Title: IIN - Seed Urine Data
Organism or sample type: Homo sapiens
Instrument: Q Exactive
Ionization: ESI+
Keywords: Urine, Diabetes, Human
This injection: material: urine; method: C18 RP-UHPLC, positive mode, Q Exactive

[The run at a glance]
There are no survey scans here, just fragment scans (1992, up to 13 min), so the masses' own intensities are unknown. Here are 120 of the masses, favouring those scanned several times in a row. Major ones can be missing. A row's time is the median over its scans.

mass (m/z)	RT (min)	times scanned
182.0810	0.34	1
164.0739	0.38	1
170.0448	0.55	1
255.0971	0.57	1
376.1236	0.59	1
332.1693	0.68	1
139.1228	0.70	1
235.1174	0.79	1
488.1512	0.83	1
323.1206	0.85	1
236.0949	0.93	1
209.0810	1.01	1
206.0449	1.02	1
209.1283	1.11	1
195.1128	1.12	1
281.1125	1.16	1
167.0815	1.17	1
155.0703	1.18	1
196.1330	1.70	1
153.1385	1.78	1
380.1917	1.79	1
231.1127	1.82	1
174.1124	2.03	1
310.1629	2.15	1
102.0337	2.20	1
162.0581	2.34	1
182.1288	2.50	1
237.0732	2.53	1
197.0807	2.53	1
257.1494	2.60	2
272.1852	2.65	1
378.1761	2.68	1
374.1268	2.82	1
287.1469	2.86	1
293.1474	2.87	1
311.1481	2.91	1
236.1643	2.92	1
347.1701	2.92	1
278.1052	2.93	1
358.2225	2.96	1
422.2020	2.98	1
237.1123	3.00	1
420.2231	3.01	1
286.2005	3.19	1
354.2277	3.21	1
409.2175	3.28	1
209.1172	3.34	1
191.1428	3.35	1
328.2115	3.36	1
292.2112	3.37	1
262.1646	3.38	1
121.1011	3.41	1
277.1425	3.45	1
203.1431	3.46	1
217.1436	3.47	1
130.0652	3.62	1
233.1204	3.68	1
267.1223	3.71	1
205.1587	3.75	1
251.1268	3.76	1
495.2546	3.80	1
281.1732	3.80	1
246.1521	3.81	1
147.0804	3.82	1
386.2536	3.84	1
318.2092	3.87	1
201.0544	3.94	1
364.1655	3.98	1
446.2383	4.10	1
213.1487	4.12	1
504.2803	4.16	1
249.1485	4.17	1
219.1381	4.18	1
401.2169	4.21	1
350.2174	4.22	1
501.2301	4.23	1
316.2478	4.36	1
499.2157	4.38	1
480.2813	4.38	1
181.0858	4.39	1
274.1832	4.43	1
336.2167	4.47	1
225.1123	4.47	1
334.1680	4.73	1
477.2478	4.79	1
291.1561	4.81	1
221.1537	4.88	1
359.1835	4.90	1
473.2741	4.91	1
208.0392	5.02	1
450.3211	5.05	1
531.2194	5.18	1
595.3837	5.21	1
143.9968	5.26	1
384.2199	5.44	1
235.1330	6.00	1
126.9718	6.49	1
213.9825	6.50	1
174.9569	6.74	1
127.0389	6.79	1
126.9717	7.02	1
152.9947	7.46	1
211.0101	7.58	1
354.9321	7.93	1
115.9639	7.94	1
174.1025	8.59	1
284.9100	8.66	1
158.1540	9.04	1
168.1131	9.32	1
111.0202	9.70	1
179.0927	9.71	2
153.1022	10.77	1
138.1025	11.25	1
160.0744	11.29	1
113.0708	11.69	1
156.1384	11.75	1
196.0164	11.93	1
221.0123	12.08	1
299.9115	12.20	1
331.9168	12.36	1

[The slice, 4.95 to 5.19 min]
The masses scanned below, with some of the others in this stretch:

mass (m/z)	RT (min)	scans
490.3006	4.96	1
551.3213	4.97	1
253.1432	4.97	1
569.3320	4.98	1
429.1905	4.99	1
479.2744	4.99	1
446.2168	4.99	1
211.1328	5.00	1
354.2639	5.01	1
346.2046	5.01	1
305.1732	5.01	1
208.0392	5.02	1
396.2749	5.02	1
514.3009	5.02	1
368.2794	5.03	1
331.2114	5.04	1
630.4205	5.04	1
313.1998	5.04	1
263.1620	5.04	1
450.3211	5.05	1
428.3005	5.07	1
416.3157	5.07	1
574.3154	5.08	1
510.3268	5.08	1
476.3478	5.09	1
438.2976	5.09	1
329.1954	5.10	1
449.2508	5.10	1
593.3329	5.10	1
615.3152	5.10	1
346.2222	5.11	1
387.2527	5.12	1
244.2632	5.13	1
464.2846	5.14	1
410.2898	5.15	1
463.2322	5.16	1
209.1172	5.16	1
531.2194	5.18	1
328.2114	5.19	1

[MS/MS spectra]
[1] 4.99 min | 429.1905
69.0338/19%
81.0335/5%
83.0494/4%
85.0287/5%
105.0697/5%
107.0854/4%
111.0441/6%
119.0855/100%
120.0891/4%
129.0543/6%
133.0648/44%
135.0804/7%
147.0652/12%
Peaks explained: 133.0648 C9H9O+, 119.0855 C9H11+. The ion is C24H29O7+. (p = 0.94)

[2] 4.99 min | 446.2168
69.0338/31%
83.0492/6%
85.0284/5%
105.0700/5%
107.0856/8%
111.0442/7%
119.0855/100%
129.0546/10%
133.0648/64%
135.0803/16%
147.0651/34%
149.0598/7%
Peaks explained: 133.0648 C9H9O+, 119.0855 C9H11+. Level 3: related to the [M+NH4]+ ion of Eplerenone, COC(=O)C1C=C2CC(=O)CCC2(C)C23OC2CC2(C)C(CCC24CCC(=O)O4)C13, with +O -H2 (+13.9793 Da). Likely C24H28O7, observed as [M+NH4]+. Reads as CH2 oxidized to a carbonyl. The scaffold is a hypothesis.

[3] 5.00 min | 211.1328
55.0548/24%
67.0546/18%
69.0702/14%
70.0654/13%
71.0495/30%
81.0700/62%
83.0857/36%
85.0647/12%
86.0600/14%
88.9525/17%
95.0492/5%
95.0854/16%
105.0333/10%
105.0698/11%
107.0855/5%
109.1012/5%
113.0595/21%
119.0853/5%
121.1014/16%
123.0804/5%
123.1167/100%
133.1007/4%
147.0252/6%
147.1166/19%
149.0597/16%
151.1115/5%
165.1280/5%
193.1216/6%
Peaks explained: 123.1167 C9H15+, 83.0857 C6H11+, 81.0700 C6H9+. Precursor ion composition C12H19O3+; no structure assigned.

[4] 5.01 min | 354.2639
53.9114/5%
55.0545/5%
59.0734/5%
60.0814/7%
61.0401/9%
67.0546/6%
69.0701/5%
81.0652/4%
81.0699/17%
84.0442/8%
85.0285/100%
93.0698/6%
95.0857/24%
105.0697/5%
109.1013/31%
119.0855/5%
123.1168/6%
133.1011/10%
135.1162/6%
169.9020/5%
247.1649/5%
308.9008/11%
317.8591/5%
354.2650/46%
Assigned product ions: 109.1013 C8H13+, 95.0857 C7H11+, 85.0285 C4H5O2+, 81.0699 C6H9+. The ion is C20H36NO4+. (p = 1.00) Class: Fatty Acyls.

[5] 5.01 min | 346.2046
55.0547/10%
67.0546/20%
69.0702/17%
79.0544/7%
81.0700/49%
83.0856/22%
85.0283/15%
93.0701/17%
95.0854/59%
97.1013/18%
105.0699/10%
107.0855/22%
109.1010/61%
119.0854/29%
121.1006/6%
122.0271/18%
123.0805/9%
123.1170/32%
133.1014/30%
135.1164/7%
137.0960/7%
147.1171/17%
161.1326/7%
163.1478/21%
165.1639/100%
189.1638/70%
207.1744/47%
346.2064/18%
Assigned ions: 189.1638 C14H21+, 165.1639 C12H21+, 109.1010 C8H13+, 95.0854 C7H11+. The ion is C17H32NO4S+. (p = 0.97)

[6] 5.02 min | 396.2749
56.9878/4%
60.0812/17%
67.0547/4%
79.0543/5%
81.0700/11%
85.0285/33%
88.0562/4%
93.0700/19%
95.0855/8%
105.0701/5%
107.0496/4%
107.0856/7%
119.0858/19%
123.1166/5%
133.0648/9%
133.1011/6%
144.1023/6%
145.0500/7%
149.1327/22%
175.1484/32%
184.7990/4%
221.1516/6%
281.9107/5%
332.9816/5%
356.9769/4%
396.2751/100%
Assigned product ions: 175.1484 C13H19+, 149.1327 C11H17+, 85.0285 C4H5O2+. Level 3: CAR 15:3;O | C22H37NO5 | [M+H]+.

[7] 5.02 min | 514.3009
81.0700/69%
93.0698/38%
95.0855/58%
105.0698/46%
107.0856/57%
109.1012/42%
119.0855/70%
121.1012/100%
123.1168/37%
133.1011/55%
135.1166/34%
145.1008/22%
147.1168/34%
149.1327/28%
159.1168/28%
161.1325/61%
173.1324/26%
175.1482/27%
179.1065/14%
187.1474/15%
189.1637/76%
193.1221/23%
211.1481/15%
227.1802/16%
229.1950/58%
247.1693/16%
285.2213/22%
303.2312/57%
C26H44NO9+; most likely C26H40O9 as [M+NH4]+. No structure assigned. This ion alone may not settle the call. (p = 0.74)

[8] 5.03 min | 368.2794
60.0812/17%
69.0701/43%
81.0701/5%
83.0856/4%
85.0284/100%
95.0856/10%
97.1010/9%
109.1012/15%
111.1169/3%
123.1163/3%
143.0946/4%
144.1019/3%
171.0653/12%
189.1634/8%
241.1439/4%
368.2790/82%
The ion is C21H38NO4+. (p = 1.00) Class: Fatty Acyls.

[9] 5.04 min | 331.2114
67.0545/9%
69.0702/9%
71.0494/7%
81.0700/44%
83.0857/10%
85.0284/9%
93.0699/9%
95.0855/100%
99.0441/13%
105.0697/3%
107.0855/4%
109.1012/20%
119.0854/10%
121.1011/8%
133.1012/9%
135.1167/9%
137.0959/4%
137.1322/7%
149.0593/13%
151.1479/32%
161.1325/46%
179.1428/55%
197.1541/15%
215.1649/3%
Assigned product ions: 179.1428 C12H19O+, 161.1325 C12H17+, 95.0855 C7H11+. C17H31O6+; most likely C17H30O6 as [M+H]+. No structure assigned. (p = 0.95)

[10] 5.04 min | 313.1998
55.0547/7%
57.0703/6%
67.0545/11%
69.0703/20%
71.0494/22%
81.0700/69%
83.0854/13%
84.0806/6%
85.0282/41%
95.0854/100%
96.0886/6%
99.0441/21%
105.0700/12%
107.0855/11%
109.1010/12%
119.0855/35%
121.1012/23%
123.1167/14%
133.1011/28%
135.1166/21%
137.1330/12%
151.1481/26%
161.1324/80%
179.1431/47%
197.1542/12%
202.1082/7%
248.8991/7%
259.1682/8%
Comes out with scan 9, and together they fit one molecule, C17H30O6, as [M+H]+ there and [M+H-H2O]+ here. So this ion is probably C17H29O5+.

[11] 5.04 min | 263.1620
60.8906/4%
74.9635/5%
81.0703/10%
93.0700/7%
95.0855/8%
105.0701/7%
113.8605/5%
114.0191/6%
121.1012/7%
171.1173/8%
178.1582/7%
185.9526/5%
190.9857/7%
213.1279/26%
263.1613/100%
The ion is C14H24NaO3+. This ion alone may not settle the call.

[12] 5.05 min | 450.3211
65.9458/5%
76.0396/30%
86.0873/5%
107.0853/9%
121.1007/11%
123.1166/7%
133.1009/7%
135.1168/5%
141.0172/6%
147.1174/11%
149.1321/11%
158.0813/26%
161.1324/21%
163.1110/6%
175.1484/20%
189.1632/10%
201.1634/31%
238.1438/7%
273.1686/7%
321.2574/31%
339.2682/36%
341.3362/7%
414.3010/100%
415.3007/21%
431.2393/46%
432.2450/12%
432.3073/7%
Peaks explained: 414.3010 C26H40NO3+, 339.2682 C24H35O+. [M+H]+ of C26H43NO5: Glycoursodeoxycholic acid, CC(CCC(=O)NCC(=O)O)C1CCC2C3C(O)CC4CC(O)CCC4(C)C3CCC12C, or an isomer much like it. (p = 0.95) Class: Steroids and steroid derivatives.

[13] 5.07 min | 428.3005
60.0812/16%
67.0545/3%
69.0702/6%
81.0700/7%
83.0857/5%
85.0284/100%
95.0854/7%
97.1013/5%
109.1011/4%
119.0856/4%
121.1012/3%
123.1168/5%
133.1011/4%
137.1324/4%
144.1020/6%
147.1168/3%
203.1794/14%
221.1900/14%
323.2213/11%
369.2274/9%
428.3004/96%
Assigned ions: 221.1900 C15H25O+, 85.0284 C4H5O2+, 60.0812 C3H10N+. acylcarnitine; CAR 16:2;O2; C23H41NO6; [M+H]+.

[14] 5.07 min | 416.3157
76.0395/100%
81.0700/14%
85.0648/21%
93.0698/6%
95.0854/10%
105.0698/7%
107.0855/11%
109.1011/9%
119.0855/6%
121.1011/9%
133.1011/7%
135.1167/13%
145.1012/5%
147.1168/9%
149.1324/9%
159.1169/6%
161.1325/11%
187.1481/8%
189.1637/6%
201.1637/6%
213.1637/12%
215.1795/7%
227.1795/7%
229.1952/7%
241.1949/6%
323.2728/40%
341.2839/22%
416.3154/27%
Fragment formulas: 341.2839 C24H37O+, 323.2728 C24H35+, 76.0395 C2H6NO2+. The ion is C26H42NO3+. (p = 1.00) Class: Steroids and steroid derivatives.

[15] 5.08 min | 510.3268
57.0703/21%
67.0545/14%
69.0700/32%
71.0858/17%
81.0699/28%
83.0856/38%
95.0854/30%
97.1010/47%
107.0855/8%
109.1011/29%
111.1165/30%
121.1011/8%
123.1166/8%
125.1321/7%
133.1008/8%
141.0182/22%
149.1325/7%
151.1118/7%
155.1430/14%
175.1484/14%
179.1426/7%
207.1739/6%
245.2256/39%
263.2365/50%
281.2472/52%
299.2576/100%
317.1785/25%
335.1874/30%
Fragments: 299.2576 C18H35O3+, 281.2472 C18H33O2+, 263.2365 C18H31O+. C24H48NO10+; most likely C24H44O10 as [M+NH4]+. No structure assigned. (p = 0.93)

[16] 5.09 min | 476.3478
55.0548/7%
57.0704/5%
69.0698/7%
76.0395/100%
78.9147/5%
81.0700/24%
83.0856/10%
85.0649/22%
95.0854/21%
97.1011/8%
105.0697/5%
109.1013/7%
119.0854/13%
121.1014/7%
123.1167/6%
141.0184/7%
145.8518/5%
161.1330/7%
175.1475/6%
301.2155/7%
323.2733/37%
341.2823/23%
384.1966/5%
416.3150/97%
Assigned ions: 416.3150 C26H42NO3+, 323.2733 C24H35+, 81.0700 C6H9+, 76.0395 C2H6NO2+. C27H46N3O4+; most likely C27H45N3O4 as [M+H]+. No structure assigned. (p = 0.91). Class: Steroids and steroid derivatives.
Ranked candidates for C27H45N3O4 [M+H]+:
  CC(CCC(=O)NCC(=O)O)C1CCC2C3CCC4CC(NC(N)=O)CCC4(C)C3CCC12C (in silico) 0.15
  other 0.85

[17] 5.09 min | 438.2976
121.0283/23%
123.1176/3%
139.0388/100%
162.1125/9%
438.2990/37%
The ion is C26H41NNaO3+. This ion alone may not settle the call. (p = 0.98)

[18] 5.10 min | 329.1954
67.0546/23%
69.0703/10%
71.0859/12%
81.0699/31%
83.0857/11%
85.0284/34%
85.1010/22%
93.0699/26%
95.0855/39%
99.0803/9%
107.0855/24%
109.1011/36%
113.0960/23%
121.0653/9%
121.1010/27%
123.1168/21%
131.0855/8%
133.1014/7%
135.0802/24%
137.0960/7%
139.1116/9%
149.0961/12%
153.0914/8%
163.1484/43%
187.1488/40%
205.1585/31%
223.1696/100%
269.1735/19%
Losses from the precursor: C2H4O2 to 269.1735. Assigned product ions: 223.1696 C14H23O2+, 187.1488 C14H19+, 163.1484 C12H19+, 109.1011 C8H13+, 95.0855 C7H11+, 85.0284 C4H5O2+. Ion formula probably C17H29O6+. (p = 0.87)

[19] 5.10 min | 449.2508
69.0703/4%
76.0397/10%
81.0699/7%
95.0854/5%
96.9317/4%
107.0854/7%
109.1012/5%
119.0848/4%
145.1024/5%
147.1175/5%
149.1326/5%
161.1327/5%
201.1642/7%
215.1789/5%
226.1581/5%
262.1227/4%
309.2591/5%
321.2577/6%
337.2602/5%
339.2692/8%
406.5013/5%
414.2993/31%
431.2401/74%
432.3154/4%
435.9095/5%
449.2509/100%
Losses from the precursor: H2O to 431.2401. Assigned ions: 431.2401 C23H36NaO6+, 107.0854 C8H11+, 81.0699 C6H9+. Ion formula probably C23H38NaO7+. (p = 0.61)

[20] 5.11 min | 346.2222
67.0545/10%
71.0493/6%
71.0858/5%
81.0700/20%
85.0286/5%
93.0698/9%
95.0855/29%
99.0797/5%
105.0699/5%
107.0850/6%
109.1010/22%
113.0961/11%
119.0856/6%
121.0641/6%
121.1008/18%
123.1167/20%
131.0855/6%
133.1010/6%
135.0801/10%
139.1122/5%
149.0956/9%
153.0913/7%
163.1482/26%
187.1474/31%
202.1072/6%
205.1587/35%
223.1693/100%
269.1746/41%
Peaks explained: 269.1746 C15H25O4+, 223.1693 C14H23O2+, 205.1587 C14H21O+, 187.1474 C14H19+, 163.1482 C12H19+, 95.0855 C7H11+. Ion formula probably C17H32NO6+. (p = 0.87)

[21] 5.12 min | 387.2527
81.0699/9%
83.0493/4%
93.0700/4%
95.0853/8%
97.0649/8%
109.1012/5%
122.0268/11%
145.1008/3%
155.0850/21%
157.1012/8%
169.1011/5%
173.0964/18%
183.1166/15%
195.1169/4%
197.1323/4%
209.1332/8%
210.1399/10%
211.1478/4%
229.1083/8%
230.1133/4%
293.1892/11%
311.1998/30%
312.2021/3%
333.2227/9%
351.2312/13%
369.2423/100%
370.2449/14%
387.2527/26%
Assigned ions: 369.2423 C24H33O3+, 311.1998 C21H27O2+. The ion is C24H35O4+. (p = 1.00) Class: Steroids and steroid derivatives.

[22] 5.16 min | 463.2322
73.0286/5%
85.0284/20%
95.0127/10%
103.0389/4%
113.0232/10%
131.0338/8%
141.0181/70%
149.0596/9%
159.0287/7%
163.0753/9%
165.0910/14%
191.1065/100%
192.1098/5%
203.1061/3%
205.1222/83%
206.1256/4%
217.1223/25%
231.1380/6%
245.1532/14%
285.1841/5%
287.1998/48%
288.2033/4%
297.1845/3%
Fragments: 287.1998 C19H27O2+, 217.1223 C14H17O2+, 205.1222 C13H17O2+, 191.1065 C12H15O2+, 141.0181 C6H5O4+, 85.0284 C4H5O2+. The ion is C25H35O8+. (p = 0.98)

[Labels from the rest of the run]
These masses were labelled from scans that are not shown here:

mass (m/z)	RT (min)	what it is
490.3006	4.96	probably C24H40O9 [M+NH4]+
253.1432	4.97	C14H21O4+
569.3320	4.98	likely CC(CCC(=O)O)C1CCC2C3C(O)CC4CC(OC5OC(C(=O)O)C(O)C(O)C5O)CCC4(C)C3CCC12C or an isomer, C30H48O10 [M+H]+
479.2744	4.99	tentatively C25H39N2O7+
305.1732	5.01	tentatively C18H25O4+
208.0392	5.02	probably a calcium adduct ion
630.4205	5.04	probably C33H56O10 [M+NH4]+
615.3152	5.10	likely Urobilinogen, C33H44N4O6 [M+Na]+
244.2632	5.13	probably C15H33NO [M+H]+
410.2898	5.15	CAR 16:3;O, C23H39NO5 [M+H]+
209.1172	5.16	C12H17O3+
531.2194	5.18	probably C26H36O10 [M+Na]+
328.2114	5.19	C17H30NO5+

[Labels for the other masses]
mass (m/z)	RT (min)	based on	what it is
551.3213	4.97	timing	probably [M+H-H2O]+ of the molecule that gives 569.3320 (C30H48O10)
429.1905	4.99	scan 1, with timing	probably [M+H]+ of the molecule that gives 446.2168 (C24H28O7)
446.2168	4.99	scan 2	probably C24H28O7 [M+NH4]+
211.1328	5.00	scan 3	C12H19O3+
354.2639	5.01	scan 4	C20H36NO4+
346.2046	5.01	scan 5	C17H32NO4S+
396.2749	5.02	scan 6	CAR 15:3;O, C22H37NO5 [M+H]+
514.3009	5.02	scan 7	probably C26H40O9 [M+NH4]+
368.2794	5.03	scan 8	C21H38NO4+
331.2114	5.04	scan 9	probably C17H30O6 [M+H]+
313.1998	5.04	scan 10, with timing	probably [M+H-H2O]+ of the molecule that gives 331.2114 (C17H30O6)
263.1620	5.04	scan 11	probably C14H24NaO3+
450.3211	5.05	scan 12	Glycoursodeoxycholic acid or an isomer, C26H43NO5 [M+H]+
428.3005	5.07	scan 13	CAR 16:2;O2, C23H41NO6 [M+H]+
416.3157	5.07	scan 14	C26H42NO3+
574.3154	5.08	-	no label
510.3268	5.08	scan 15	probably C24H44O10 [M+NH4]+
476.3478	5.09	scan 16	probably C27H45N3O4 [M+H]+
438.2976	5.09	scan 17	probably C26H41NNaO3+
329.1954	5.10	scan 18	tentatively C17H29O6+
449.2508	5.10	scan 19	tentatively C23H38NaO7+
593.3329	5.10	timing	probably [M+H]+ of the molecule that gives 615.3152 (likely Urobilinogen)
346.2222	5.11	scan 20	tentatively C17H32NO6+
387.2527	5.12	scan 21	C24H35O4+
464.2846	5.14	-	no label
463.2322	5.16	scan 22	C25H35O8+

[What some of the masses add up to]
- At 4.98 min, 2 masses probably come from one molecule, likely CC(CCC(=O)O)C1CCC2C3C(O)CC4CC(OC5OC(C(=O)O)C(O)C(O)C5O)CCC4(C)C3CCC12C or an isomer (C30H48O10): 569.3320 [M+H]+ and 551.3213 [M+H-H2O]+.
- At 4.99 min, 2 masses probably come from one molecule, C24H28O7: 446.2168 [M+NH4]+ and 429.1905 [M+H]+.
- At 5.04 min, 2 masses probably come from one molecule, C17H30O6: 331.2114 [M+H]+ and 313.1998 [M+H-H2O]+.
- At 5.10 min, 2 masses probably come from one molecule, likely Urobilinogen (C33H44N4O6): 615.3152 [M+Na]+ and 593.3329 [M+H]+.